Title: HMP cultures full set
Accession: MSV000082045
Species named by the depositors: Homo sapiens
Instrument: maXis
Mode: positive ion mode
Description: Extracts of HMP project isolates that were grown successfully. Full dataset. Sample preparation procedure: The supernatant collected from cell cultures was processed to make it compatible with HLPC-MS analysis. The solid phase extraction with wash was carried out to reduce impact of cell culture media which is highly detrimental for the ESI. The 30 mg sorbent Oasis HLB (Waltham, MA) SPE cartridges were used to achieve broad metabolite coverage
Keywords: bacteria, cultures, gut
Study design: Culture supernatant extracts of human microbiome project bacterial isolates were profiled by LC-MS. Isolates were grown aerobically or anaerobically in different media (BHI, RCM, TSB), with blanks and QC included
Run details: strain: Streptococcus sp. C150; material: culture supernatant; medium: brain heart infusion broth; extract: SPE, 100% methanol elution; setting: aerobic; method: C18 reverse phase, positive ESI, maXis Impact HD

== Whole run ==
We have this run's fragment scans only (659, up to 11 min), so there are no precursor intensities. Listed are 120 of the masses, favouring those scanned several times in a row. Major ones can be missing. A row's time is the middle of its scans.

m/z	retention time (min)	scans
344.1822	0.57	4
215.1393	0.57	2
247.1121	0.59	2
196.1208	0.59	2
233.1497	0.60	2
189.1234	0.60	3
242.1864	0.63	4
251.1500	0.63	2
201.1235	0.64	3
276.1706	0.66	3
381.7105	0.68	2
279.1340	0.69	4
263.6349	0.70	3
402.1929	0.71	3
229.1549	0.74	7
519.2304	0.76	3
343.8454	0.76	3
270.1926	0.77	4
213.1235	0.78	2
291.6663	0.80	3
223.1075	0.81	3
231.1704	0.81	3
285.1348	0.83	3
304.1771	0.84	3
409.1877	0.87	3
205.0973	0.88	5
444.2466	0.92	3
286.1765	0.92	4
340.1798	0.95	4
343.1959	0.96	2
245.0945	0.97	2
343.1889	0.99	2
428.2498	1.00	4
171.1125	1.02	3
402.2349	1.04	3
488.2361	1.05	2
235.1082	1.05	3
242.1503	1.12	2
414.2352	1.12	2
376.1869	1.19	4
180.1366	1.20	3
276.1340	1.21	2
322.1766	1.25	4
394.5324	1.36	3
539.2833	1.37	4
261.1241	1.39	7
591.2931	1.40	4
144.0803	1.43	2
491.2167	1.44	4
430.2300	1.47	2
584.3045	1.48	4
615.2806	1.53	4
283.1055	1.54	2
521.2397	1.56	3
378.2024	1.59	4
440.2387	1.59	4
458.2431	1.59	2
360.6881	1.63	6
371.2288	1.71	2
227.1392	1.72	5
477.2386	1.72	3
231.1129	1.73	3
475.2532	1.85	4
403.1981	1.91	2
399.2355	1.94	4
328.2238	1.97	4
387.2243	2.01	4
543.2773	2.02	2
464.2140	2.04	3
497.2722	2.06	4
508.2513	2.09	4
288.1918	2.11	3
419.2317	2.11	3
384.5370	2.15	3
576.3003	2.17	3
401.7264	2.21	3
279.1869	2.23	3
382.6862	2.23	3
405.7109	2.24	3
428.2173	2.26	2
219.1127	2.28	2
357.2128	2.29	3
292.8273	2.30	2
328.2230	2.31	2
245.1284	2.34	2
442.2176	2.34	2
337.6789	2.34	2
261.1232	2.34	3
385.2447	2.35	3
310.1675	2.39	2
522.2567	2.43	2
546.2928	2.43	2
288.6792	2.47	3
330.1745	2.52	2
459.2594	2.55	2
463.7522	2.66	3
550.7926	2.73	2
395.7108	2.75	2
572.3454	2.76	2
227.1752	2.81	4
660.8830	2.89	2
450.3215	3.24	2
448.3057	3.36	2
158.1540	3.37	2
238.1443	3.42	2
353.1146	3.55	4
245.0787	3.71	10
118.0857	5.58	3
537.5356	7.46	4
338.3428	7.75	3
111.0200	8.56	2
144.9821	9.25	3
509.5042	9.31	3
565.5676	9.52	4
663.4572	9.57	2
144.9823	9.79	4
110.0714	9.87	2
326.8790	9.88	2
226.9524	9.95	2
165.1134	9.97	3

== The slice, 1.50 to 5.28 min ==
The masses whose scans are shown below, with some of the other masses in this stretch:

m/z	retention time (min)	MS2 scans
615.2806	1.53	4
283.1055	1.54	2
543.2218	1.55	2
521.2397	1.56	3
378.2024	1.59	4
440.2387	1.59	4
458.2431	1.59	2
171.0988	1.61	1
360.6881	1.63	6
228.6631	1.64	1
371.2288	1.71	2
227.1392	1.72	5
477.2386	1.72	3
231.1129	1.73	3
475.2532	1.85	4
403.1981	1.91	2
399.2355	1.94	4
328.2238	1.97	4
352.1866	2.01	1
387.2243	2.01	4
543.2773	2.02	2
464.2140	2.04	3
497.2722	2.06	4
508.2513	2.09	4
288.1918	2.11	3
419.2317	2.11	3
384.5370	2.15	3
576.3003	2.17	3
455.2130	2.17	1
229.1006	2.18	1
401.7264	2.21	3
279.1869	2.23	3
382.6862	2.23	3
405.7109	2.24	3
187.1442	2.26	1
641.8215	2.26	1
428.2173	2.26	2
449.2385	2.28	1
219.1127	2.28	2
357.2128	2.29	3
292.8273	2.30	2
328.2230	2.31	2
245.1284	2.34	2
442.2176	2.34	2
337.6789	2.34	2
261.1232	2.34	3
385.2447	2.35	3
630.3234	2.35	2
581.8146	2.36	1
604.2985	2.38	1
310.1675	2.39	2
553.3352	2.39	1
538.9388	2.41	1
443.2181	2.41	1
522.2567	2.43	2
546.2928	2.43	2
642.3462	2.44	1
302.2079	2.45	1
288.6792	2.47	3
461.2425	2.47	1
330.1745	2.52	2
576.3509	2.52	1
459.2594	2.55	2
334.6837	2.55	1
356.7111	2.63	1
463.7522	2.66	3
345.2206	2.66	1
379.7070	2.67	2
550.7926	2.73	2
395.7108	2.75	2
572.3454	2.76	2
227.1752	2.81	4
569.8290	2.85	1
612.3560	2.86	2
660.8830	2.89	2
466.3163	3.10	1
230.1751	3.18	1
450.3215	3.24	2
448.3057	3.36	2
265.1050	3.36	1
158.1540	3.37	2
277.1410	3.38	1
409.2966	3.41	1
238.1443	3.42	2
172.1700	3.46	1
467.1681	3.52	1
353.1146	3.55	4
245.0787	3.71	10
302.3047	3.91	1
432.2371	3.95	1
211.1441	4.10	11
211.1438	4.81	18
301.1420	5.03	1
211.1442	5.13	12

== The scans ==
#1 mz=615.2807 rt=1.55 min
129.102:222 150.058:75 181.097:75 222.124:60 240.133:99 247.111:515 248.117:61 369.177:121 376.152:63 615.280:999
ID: Likely formula C26H42N6O9S ([M+H]+, ion C26H43N6O9S+). Class: Polypeptides.
Peak assignments: 129.102 = C6H13N2O+; 150.058 = C5H12NO2S+; 181.097 = C9H13N2O2+; 240.133 = C11H18N3O3+; 615.280 = precursor
Candidates for C26H42N6O9S [M+H]+, with the chance of each: CSCCC(NC(=O)C1CCCN1C(=O)C(CCC(=O)O)NC(=O)C(CCCCN)NC(=O)C1CCC(=O)N1)C(=O)O (in silico) 0.23; other 0.77

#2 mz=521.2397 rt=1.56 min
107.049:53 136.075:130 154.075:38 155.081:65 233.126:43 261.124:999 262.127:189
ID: The ion is C28H33N4O6+. Class: Carboxylic acids and derivatives.
Peak assignments: 107.049 = C7H7O+; 136.075 = C8H10NO+; 155.081 = C7H11N2O2+; 233.126 = C13H17N2O2+; 261.124 = C14H17N2O3+

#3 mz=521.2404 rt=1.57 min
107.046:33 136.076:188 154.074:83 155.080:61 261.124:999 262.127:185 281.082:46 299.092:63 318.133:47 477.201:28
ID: The ion is C28H33N4O6+. Class: Carboxylic acids and derivatives.
Peak assignments: 136.076 = C8H10NO+; 155.080 = C7H11N2O2+; 261.124 = C14H17N2O3+; 318.133 = C17H20NO5+

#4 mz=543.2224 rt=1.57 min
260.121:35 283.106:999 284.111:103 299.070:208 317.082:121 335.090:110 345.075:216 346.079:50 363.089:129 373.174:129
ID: The ion is C28H32N4NaO6+. Class: Carboxylic acids and derivatives.
Peak assignments: 299.070 = C20H11O3+; 317.082 = C20H13O4+; 345.075 = C21H13O5+

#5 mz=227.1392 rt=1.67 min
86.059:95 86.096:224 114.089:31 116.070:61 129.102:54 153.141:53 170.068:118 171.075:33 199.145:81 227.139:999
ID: The ion is C11H19N2O3+. Class: Carboxylic acids and derivatives.
Peak assignments: 86.059 = C4H8NO+; 86.096 = C5H12N+; 116.070 = C5H10NO2+; 129.102 = C6H13N2O+ (C5H6O2 lost); 170.068 = C7H10N2O3+•; 171.075 = C7H11N2O3+ (C4H8 lost); 199.145 = C10H19N2O2+ (CO lost); 227.139 = precursor

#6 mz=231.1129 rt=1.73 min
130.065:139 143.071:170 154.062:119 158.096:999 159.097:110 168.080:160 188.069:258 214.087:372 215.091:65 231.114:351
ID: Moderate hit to Tetrahydroharman-3-carboxylic acid, CC1NC(C(=O)O)Cc2c1[nH]c1ccccc21; C13H14N2O2 as [M+H]+. The formula is firmer than the structure. Compound class: Harmala alkaloids.
Peak assignments: 130.065 = C9H8N+; 143.071 = C10H9N+•; 158.096 = C11H12N+ (C2H3NO2 lost); 168.080 = C12H10N+ (CH5NO2 lost); 188.069 = C11H10NO2+ (C2H5N lost); 214.087 = C13H12NO2+ (NH3 lost); 231.114 = precursor

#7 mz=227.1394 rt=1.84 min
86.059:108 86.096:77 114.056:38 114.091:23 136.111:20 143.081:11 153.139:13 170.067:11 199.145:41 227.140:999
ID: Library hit: cyclo(L-Leu-L-4-Hyp); C11H18N2O3; [M+H]+; C(C(C)C)C1NC(=O)C2CC(O)CN2C1=O. No standard was run, so an isomer is possible. Belongs to Organic acids and derivatives / Carboxylic acids and derivatives.
Peak assignments: 86.059 = C4H8NO+; 86.096 = C5H12N+; 114.056 = C5H8NO2+; 114.091 = C6H12NO+; 136.111 = C9H14N+ (C2H5NO3 lost); 143.081 = C6H11N2O2+ (C5H8O lost); 153.139 = C9H17N2+ (C2H2O3 lost); 199.145 = C10H19N2O2+ (CO lost); 227.140 = precursor

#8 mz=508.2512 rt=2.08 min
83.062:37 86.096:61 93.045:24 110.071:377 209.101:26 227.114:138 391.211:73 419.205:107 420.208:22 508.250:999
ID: Likely formula C22H33N7O7 ([M+H]+, ion C22H34N7O7+). Class: Polypeptides.
Peak assignments: 86.096 = C5H12N+; 93.045 = C5H5N2+; 110.071 = C5H8N3+; 209.101 = C8H17O6+; 508.250 = precursor
Candidates for C22H33N7O7 [M+H]+, with the chance of each: CCC(C)C(NC(=O)CNC(=O)C1CCC(=O)N1)C(=O)NC(Cc1cnc[nH]1)C(=O)NC(C)C(=O)O (in silico) 0.21; other 0.79

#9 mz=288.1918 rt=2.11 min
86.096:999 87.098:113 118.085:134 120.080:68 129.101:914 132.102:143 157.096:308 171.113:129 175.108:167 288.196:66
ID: Likely formula C13H25N3O4 ([M+H]+, ion C13H26N3O4+).
Peak assignments: 86.096 = C5H12N+; 118.085 = C5H12NO2+; 120.080 = C8H10N+; 129.101 = C6H13N2O+; 132.102 = C6H14NO2+; 157.096 = C7H13N2O2+; 171.113 = C8H15N2O2+; 175.108 = C7H15N2O3+
Candidates for C13H25N3O4 [M+H]+, with the chance of each: Gly-Val-Leu, CC(C)CC(NC(=O)C(NC(=O)CN)C(C)C)C(=O)O 0.10; Gly-Leu-Val, CC(C)CC(NC(=O)CN)C(=O)NC(C(=O)O)C(C)C 0.08; Leu-Gly-Val, CC(C)CC(N)C(=O)NCC(=O)NC(C(=O)O)C(C)C 0.07; Gly-Ile-Val, CCC(C)C(NC(=O)CN)C(=O)NC(C(=O)O)C(C)C 0.06; Gly-Val-Ile, CCC(C)C(NC(=O)C(NC(=O)CN)C(C)C)C(=O)O 0.05; other 0.64

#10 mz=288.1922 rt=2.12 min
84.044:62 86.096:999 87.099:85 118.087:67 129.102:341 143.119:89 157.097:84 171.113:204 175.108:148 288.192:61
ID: Likely formula C13H25N3O4 ([M+H]+, ion C13H26N3O4+).
Peak assignments: 84.044 = C4H6NO+; 86.096 = C5H12N+; 118.087 = C5H12NO2+; 129.102 = C6H13N2O+; 157.097 = C7H13N2O2+; 171.113 = C8H15N2O2+; 175.108 = C7H15N2O3+; 288.192 = precursor
Candidates for C13H25N3O4 [M+H]+, with the chance of each: Gly-Val-Leu, CC(C)CC(NC(=O)C(NC(=O)CN)C(C)C)C(=O)O 0.10; Gly-Leu-Val, CC(C)CC(NC(=O)CN)C(=O)NC(C(=O)O)C(C)C 0.08; Leu-Gly-Val, CC(C)CC(N)C(=O)NCC(=O)NC(C(=O)O)C(C)C 0.07; Gly-Ile-Val, CCC(C)C(NC(=O)CN)C(=O)NC(C(=O)O)C(C)C 0.06; Gly-Val-Ile, CCC(C)C(NC(=O)C(NC(=O)CN)C(C)C)C(=O)O 0.05; other 0.64

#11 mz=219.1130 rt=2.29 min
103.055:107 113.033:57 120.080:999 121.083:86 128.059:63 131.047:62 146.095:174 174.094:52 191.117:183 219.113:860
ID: Likely formula C12H14N2O2 ([M+H]+, ion C12H15N2O2+). Class: Carboxylic acids and derivatives.
Peak assignments: 103.055 = C8H7+; 120.080 = C8H10N+ (C4H5NO2 lost); 146.095 = C10H12N+ (C2H3NO2 lost); 191.117 = C11H15N2O+ (CO lost); 219.113 = precursor
Candidates for C12H14N2O2 [M+H]+, with the chance of each: Cyclo(L-Phe-Ala), CC1NC(=O)C(Cc2ccccc2)NC1=O 0.45; other 0.55

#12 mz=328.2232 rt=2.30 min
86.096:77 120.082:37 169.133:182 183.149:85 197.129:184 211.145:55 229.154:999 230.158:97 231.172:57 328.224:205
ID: Likely formula C16H29N3O4 ([M+H]+, ion C16H30N3O4+). Class: Carboxylic acids and derivatives.
Peak assignments: 86.096 = C5H12N+; 169.133 = C9H17N2O+; 183.149 = C10H19N2O+; 197.129 = C10H17N2O2+; 211.145 = C11H19N2O2+; 229.154 = C11H21N2O3+ (C5H9NO lost); 328.224 = precursor
Candidates for C16H29N3O4 [M+H]+, with the chance of each: Diprotin B, CC(C)CC(NC(=O)C1CCCN1C(=O)C(N)C(C)C)C(=O)O 0.44; CCC(C)C(NC(=O)C1CCCN1C(=O)C(N)C(C)C)C(=O)O 0.30; other 0.26

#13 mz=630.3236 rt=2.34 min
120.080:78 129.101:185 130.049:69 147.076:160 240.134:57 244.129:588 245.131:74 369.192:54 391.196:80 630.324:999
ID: Likely formula C30H43N7O8 ([M+H]+, ion C30H44N7O8+). Class: Polypeptides.
Peak assignments: 120.080 = C8H10N+; 129.101 = C6H13N2O+; 130.049 = C5H8NO3+; 147.076 = C5H11N2O3+; 240.134 = C11H18N3O3+; 391.196 = C19H27N4O5+; 630.324 = precursor
Candidates for C30H43N7O8 [M+H]+, with the chance of each: NCCCCC(NC(=O)C1CCC(=O)N1)C(=O)NC(Cc1ccccc1)C(=O)N1CCCC1C(=O)NC(CCC(N)=O)C(=O)O (in silico) 0.23; other 0.77

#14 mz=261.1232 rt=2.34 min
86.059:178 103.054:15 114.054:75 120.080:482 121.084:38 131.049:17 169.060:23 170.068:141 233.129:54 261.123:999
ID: Tentative: cyclo(Phe-4-Hyp) (C14H16N2O3, [M+H]+), C1(Cc2ccccc2)NC(=O)C2CC(O)CN2C1=O, or a close isomer. (Carboxylic acids and derivatives).
Peak assignments: 103.054 = C8H7+; 114.054 = C5H8NO2+; 120.080 = C8H10N+; 131.049 = C9H7O+; 170.068 = C7H10N2O3+•; 233.129 = C13H17N2O2+ (CO lost); 261.123 = precursor

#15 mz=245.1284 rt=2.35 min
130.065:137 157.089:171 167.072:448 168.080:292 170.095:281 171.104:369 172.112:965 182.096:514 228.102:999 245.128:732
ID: The ion is C14H17N2O2+. Possibly formed in the source.
Peak assignments: 130.065 = C9H8N+; 157.089 = C11H11N+•; 167.072 = C12H9N+•; 168.080 = C12H10N+ (C2H7NO2 lost); 170.095 = C12H12N+ (C2H5NO2 lost); 171.104 = C12H13N+•; 172.112 = C12H14N+ (C2H3NO2 lost); 182.096 = C13H12N+ (CH5NO2 lost); 228.102 = C14H14NO2+ (NH3 lost); 245.128 = precursor

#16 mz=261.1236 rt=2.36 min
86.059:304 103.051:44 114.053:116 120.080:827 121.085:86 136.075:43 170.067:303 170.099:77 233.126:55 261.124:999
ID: The ion is C14H17N2O3+. Class: Carboxylic acids and derivatives.
Peak assignments: 86.059 = C4H8NO+; 120.080 = C8H10N+; 136.075 = C8H10NO+; 170.067 = C7H10N2O3+•; 233.126 = C13H17N2O2+ (CO lost); 261.124 = precursor

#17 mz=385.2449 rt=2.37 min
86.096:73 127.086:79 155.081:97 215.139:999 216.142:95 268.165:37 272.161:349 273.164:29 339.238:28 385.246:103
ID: Likely formula C18H32N4O5 ([M+H]+, ion C18H33N4O5+). Class: Polypeptides.
Peak assignments: 86.096 = C5H12N+; 127.086 = C6H11N2O+; 155.081 = C7H11N2O2+; 215.139 = C10H19N2O3+; 272.161 = C12H22N3O4+; 385.246 = precursor
Candidates for C18H32N4O5 [M+H]+, with the chance of each: CCC(C)C(N)C(=O)NCC(=O)N1CCCC1C(=O)NC(C(=O)O)C(C)C (in silico) 0.11; CC(C)CC(N)C(=O)NCC(=O)N1CCCC1C(=O)NC(C(=O)O)C(C)C (in silico) 0.11; other 0.78

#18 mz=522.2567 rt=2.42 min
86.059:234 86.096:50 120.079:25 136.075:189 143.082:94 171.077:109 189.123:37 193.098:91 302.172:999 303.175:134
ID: Likely formula C24H35N5O8 ([M+H]+, ion C24H36N5O8+). Class: Carboxylic acids and derivatives.
Peak assignments: 86.059 = C4H8NO+; 86.096 = C5H12N+; 136.075 = C8H10NO+; 143.082 = C6H11N2O2+; 171.077 = C7H11N2O3+; 193.098 = C10H13N2O2+
Candidates for C24H35N5O8 [M+H]+, with the chance of each: CC(C)CC(NC(=O)CNC(=O)C1CC(O)CN1C(=O)C(Cc1ccc(O)cc1)NC(=O)CN)C(=O)O (in silico) 0.06; CCC(C)C(NC(=O)CNC(=O)C1CC(O)CN1C(=O)C(Cc1ccc(O)cc1)NC(=O)CN)C(=O)O (in silico) 0.04; other 0.90

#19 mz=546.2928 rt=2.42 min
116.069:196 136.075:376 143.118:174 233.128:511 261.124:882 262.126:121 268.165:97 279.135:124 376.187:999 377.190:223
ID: Likely formula C27H39N5O7 ([M+H]+, ion C27H40N5O7+). Class: Polypeptides.
Peak assignments: 136.075 = C8H10NO+; 143.118 = C7H15N2O+; 233.128 = C13H17N2O2+; 261.124 = C14H17N2O3+; 268.165 = C13H22N3O3+
Candidates for C27H39N5O7 [M+H]+, with the chance of each: CC(N)C(=O)NC(C(=O)N1CCCC1C(=O)NC(Cc1ccc(O)cc1)C(=O)N1CCCC1C(=O)O)C(C)C 0.09; CCC(C)C(NC(=O)CN)C(=O)N1CCCC1C(=O)NC(Cc1ccc(O)cc1)C(=O)N1CCCC1C(=O)O (in silico) 0.03; other 0.88

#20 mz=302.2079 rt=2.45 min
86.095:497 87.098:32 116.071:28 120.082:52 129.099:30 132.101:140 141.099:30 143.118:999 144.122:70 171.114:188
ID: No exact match. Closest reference: ValylIsoleucine, CCC(C)C(NC(=O)C(N)C(C)C)C(=O)O ([M+H]+ 231.1703), shifted by +71.0371 (+C3H5NO). (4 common, 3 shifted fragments) Formula C14H27N3O4, [M+H]+. Treat the relationship as a lead only.
Peak assignments: 86.095 = C5H12N+; 116.071 = C5H10NO2+; 132.101 = C6H14NO2+; 143.118 = C7H15N2O+

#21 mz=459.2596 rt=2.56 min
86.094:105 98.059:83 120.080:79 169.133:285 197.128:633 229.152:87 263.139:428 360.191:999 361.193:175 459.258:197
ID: Likely formula C24H34N4O5 ([M+H]+, ion C24H35N4O5+). Class: Polypeptides.
Peak assignments: 98.059 = C5H8NO+; 120.080 = C8H10N+; 169.133 = C9H17N2O+; 197.128 = C10H17N2O2+; 229.152 = C11H21N2O3+; 263.139 = C14H19N2O3+; 360.191 = C19H26N3O4+ (C5H9NO lost); 459.258 = precursor
Candidates for C24H34N4O5 [M+H]+, with the chance of each: CC(C)C(N)C(=O)N1CCCC1C(=O)N1CCCC1C(=O)NC(Cc1ccccc1)C(=O)O (in silico) 0.23; other 0.77

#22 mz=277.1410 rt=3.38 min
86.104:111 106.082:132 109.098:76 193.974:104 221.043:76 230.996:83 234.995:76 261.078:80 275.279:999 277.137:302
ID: The ion is C14H22NaO4+. Another ion of the same compound would help confirm this. Some main peaks are unassigned, so the spectrum may be mixed.

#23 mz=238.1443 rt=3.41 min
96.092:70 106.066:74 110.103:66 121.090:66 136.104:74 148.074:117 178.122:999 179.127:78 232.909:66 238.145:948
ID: Likely formula C13H19NO3 ([M+H]+, ion C13H20NO3+).
Peak assignments: 106.066 = C7H8N+; 178.122 = C11H16NO+ (C2H4O2 lost); 238.145 = precursor

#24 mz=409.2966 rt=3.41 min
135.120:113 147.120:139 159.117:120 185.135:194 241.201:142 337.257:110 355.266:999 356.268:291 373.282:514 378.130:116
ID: Tentative composition C24H41O5+.

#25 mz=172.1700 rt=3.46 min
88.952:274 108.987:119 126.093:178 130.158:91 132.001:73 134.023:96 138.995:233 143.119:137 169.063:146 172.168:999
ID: Tentative composition C10H22NO+.

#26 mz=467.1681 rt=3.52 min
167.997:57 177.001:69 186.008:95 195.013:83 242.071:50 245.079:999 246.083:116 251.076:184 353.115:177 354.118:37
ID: Reads as metal adduct ion.

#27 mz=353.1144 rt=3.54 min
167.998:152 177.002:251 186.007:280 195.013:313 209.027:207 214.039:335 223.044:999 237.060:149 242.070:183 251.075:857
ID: Likely calcium adduct ion: CaC15H23NO6+.

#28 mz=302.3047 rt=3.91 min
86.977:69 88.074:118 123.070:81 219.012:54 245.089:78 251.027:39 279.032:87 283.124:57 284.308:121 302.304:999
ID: Tentative composition C18H40NO2+.

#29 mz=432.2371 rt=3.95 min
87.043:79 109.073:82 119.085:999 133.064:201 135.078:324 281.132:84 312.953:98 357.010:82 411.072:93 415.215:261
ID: The ion is C24H34NO6+. This scan alone may not settle the call.
Peak assignments: 87.043 = C4H7O2+; 119.085 = C9H11+; 133.064 = C9H9O+

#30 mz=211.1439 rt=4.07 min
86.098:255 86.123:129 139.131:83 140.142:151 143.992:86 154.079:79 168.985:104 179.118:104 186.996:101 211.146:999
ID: Losses from the precursor: CH4O to 179.118. By mass alone: 140.142 C9H18N+. No formula scored well. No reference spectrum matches.

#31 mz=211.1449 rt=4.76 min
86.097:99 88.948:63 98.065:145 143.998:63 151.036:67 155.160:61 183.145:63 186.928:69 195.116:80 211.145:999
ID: The ion is C11H19N2O2+. This scan alone may not settle the call.

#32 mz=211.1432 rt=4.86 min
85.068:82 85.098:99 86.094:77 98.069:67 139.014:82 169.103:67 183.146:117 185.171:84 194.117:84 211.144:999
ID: Tentative composition C11H19N2O2+.

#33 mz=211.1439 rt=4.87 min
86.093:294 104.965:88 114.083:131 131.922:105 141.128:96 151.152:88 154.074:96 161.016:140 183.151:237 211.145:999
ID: Likely formula C11H18N2O2 ([M+H]+, ion C11H19N2O2+).

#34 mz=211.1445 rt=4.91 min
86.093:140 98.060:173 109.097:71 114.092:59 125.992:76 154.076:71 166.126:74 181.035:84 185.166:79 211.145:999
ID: Likely formula C11H18N2O2 ([M+H]+, ion C11H19N2O2+).

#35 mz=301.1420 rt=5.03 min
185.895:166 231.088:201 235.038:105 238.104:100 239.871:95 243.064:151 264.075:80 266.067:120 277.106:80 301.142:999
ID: Tentative composition C16H22NaO4+. This scan alone may not settle the call.

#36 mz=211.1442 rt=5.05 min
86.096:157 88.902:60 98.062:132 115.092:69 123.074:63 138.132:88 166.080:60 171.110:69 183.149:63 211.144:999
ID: Likely formula C11H18N2O2 ([M+H]+, ion C11H19N2O2+).

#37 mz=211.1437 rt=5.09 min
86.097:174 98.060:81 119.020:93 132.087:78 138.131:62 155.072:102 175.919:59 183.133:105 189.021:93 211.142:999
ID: Likely formula C11H18N2O2 ([M+H]+, ion C11H19N2O2+).

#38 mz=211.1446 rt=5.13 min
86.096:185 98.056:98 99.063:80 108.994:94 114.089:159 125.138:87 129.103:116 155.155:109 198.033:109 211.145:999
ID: Likely formula C11H18N2O2 ([M+H]+, ion C11H19N2O2+).

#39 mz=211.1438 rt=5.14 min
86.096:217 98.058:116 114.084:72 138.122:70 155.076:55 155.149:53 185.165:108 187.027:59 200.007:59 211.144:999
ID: Likely formula C11H18N2O2 ([M+H]+, ion C11H19N2O2+).

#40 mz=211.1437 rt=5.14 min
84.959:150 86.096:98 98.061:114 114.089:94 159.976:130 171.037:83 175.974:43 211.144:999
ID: Likely formula C11H18N2O2 ([M+H]+, ion C11H19N2O2+).

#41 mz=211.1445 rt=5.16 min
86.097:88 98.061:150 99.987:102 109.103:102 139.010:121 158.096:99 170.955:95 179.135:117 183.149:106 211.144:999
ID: Likely formula C11H18N2O2 ([M+H]+, ion C11H19N2O2+).

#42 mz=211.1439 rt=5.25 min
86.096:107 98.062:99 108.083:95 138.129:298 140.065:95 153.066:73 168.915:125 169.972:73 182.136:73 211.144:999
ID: Likely formula C11H18N2O2 ([M+H]+, ion C11H19N2O2+).

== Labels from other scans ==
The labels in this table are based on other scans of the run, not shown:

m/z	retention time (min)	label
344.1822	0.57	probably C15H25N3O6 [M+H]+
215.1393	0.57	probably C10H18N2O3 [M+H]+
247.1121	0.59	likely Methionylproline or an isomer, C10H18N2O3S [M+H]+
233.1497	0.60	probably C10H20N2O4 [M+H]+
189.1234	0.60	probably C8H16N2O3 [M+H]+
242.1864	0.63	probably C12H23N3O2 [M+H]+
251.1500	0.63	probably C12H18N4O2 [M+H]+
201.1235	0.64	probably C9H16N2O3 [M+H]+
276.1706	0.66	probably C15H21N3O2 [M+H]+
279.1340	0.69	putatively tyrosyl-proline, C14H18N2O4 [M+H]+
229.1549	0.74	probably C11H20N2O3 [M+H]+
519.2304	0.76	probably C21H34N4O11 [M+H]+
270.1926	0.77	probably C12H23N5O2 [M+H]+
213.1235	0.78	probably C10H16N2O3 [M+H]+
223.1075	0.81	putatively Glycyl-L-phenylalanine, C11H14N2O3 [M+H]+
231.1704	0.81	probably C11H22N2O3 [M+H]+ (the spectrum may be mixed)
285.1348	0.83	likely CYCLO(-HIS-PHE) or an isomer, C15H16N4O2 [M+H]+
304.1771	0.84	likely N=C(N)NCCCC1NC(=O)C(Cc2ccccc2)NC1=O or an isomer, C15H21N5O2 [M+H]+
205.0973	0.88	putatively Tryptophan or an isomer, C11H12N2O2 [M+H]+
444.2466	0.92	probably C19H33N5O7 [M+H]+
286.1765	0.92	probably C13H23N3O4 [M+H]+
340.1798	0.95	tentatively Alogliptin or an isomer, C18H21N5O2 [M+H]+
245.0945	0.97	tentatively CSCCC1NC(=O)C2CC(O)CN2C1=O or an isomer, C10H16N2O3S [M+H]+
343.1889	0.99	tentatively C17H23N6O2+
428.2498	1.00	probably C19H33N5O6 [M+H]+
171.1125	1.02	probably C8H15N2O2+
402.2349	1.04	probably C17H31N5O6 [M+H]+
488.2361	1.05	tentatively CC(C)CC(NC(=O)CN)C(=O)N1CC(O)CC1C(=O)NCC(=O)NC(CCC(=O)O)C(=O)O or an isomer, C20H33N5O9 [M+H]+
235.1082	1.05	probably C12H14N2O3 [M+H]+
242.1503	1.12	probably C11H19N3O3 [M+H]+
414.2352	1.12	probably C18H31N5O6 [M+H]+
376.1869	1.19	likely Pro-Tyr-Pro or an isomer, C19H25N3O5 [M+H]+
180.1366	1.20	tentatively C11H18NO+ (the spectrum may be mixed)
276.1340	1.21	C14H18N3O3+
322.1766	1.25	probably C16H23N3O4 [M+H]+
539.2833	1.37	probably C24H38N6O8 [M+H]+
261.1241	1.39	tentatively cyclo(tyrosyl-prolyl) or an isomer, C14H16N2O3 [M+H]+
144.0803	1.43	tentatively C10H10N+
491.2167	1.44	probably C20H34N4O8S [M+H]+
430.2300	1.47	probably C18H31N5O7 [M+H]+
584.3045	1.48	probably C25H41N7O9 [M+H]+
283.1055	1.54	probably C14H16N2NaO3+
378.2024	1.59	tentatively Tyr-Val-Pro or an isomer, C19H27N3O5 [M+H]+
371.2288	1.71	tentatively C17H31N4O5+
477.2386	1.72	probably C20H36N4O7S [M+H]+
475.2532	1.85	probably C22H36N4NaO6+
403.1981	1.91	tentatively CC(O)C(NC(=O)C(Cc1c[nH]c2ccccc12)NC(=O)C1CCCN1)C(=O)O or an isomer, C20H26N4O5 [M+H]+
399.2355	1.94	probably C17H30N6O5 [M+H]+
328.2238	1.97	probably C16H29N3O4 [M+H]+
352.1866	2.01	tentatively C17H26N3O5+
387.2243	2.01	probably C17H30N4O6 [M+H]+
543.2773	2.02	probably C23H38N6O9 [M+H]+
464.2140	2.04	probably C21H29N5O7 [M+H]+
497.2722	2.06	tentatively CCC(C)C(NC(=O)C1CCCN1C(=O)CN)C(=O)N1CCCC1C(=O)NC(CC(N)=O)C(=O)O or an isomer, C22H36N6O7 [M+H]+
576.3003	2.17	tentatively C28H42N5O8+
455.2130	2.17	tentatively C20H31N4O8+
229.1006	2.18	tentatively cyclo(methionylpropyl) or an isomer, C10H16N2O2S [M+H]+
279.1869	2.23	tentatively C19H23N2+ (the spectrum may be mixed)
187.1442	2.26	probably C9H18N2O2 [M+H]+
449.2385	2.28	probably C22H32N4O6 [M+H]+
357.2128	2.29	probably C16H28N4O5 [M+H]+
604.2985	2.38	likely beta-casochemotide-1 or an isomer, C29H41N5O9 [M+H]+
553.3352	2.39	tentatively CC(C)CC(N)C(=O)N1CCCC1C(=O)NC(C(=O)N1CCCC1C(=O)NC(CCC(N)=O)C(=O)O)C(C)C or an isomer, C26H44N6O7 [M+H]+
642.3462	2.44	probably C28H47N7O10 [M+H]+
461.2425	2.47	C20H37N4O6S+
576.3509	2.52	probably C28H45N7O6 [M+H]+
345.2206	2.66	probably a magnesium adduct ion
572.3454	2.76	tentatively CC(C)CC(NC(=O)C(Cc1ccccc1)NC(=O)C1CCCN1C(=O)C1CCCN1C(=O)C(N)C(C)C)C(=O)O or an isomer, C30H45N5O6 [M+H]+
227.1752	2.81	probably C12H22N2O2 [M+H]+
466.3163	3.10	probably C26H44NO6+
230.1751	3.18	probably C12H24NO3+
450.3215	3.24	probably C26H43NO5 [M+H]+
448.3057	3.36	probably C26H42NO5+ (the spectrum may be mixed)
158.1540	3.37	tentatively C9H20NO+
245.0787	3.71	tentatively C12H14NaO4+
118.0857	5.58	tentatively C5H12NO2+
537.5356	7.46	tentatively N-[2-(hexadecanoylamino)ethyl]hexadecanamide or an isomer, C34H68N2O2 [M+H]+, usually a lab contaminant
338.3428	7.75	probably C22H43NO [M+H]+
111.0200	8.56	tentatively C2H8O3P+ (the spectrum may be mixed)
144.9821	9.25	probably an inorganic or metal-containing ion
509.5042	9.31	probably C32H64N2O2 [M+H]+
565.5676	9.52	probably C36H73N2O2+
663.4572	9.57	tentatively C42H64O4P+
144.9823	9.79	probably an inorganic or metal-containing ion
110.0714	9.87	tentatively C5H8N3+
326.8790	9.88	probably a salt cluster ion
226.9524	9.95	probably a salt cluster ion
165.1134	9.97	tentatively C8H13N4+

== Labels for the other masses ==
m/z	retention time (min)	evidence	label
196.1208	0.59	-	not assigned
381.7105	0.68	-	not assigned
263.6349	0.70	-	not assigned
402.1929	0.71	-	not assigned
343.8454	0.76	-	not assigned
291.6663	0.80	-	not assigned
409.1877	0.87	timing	probably [2M+H]+ of the molecule that gives 205.0973 (putatively Tryptophan or an isomer)
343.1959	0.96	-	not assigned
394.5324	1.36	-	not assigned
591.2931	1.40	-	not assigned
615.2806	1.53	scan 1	probably C26H42N6O9S [M+H]+
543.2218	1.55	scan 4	C28H32N4NaO6+
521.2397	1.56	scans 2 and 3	C28H33N4O6+
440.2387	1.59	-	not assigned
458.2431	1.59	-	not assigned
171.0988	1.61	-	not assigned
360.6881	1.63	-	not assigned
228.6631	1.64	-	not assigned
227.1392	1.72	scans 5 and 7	putatively cyclo(L-Leu-L-4-Hyp) or an isomer, C11H18N2O3 [M+H]+
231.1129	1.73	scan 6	tentatively Tetrahydroharman-3-carboxylic acid or an isomer, C13H14N2O2 [M+H]+
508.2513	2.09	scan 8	probably C22H33N7O7 [M+H]+
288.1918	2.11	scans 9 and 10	probably C13H25N3O4 [M+H]+
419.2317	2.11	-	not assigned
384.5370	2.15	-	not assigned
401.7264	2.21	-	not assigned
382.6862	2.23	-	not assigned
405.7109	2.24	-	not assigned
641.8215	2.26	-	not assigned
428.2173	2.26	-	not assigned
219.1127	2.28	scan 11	probably C12H14N2O2 [M+H]+
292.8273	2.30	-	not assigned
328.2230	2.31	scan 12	probably C16H29N3O4 [M+H]+
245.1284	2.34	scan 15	C14H17N2O2+
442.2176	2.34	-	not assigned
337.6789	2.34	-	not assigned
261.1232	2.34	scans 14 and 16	tentatively cyclo(Phe-4-Hyp) or an isomer, C14H16N2O3 [M+H]+
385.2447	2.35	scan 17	probably C18H32N4O5 [M+H]+
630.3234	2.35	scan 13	probably C30H43N7O8 [M+H]+
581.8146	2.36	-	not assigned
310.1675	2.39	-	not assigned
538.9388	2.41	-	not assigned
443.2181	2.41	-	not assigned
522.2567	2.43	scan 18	probably C24H35N5O8 [M+H]+
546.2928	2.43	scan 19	probably C27H39N5O7 [M+H]+
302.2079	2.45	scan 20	probably C14H27N3O4 [M+H]+
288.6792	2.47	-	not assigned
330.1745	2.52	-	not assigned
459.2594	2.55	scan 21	probably C24H34N4O5 [M+H]+
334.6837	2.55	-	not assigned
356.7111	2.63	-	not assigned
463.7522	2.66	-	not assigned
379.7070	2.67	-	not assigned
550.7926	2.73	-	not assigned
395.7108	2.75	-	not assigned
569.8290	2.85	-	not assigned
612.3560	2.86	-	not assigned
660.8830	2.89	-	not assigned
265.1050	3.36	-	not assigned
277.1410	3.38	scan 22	probably C14H22NaO4+ (the spectrum may be mixed)
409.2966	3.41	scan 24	tentatively C24H41O5+
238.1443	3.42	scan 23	probably C13H19NO3 [M+H]+
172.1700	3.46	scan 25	tentatively C10H22NO+
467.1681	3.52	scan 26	probably a metal adduct ion
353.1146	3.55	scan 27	probably a calcium adduct ion
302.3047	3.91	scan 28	tentatively C18H40NO2+
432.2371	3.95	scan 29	probably C24H34NO6+
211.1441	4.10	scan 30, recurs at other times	not assigned (perhaps background, or a peak's tail)
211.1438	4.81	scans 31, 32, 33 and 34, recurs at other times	probably C11H18N2O2 [M+H]+ (perhaps background, or a peak's tail)
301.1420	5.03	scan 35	tentatively C16H22NaO4+
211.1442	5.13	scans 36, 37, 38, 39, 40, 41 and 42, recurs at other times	probably C11H18N2O2 [M+H]+ (perhaps background, or a peak's tail)

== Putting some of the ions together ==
- At 0.88 min, 2 masses probably come from one molecule, putatively Tryptophan or an isomer (C11H12N2O2): 205.0973 [M+H]+ and 409.1877 [2M+H]+.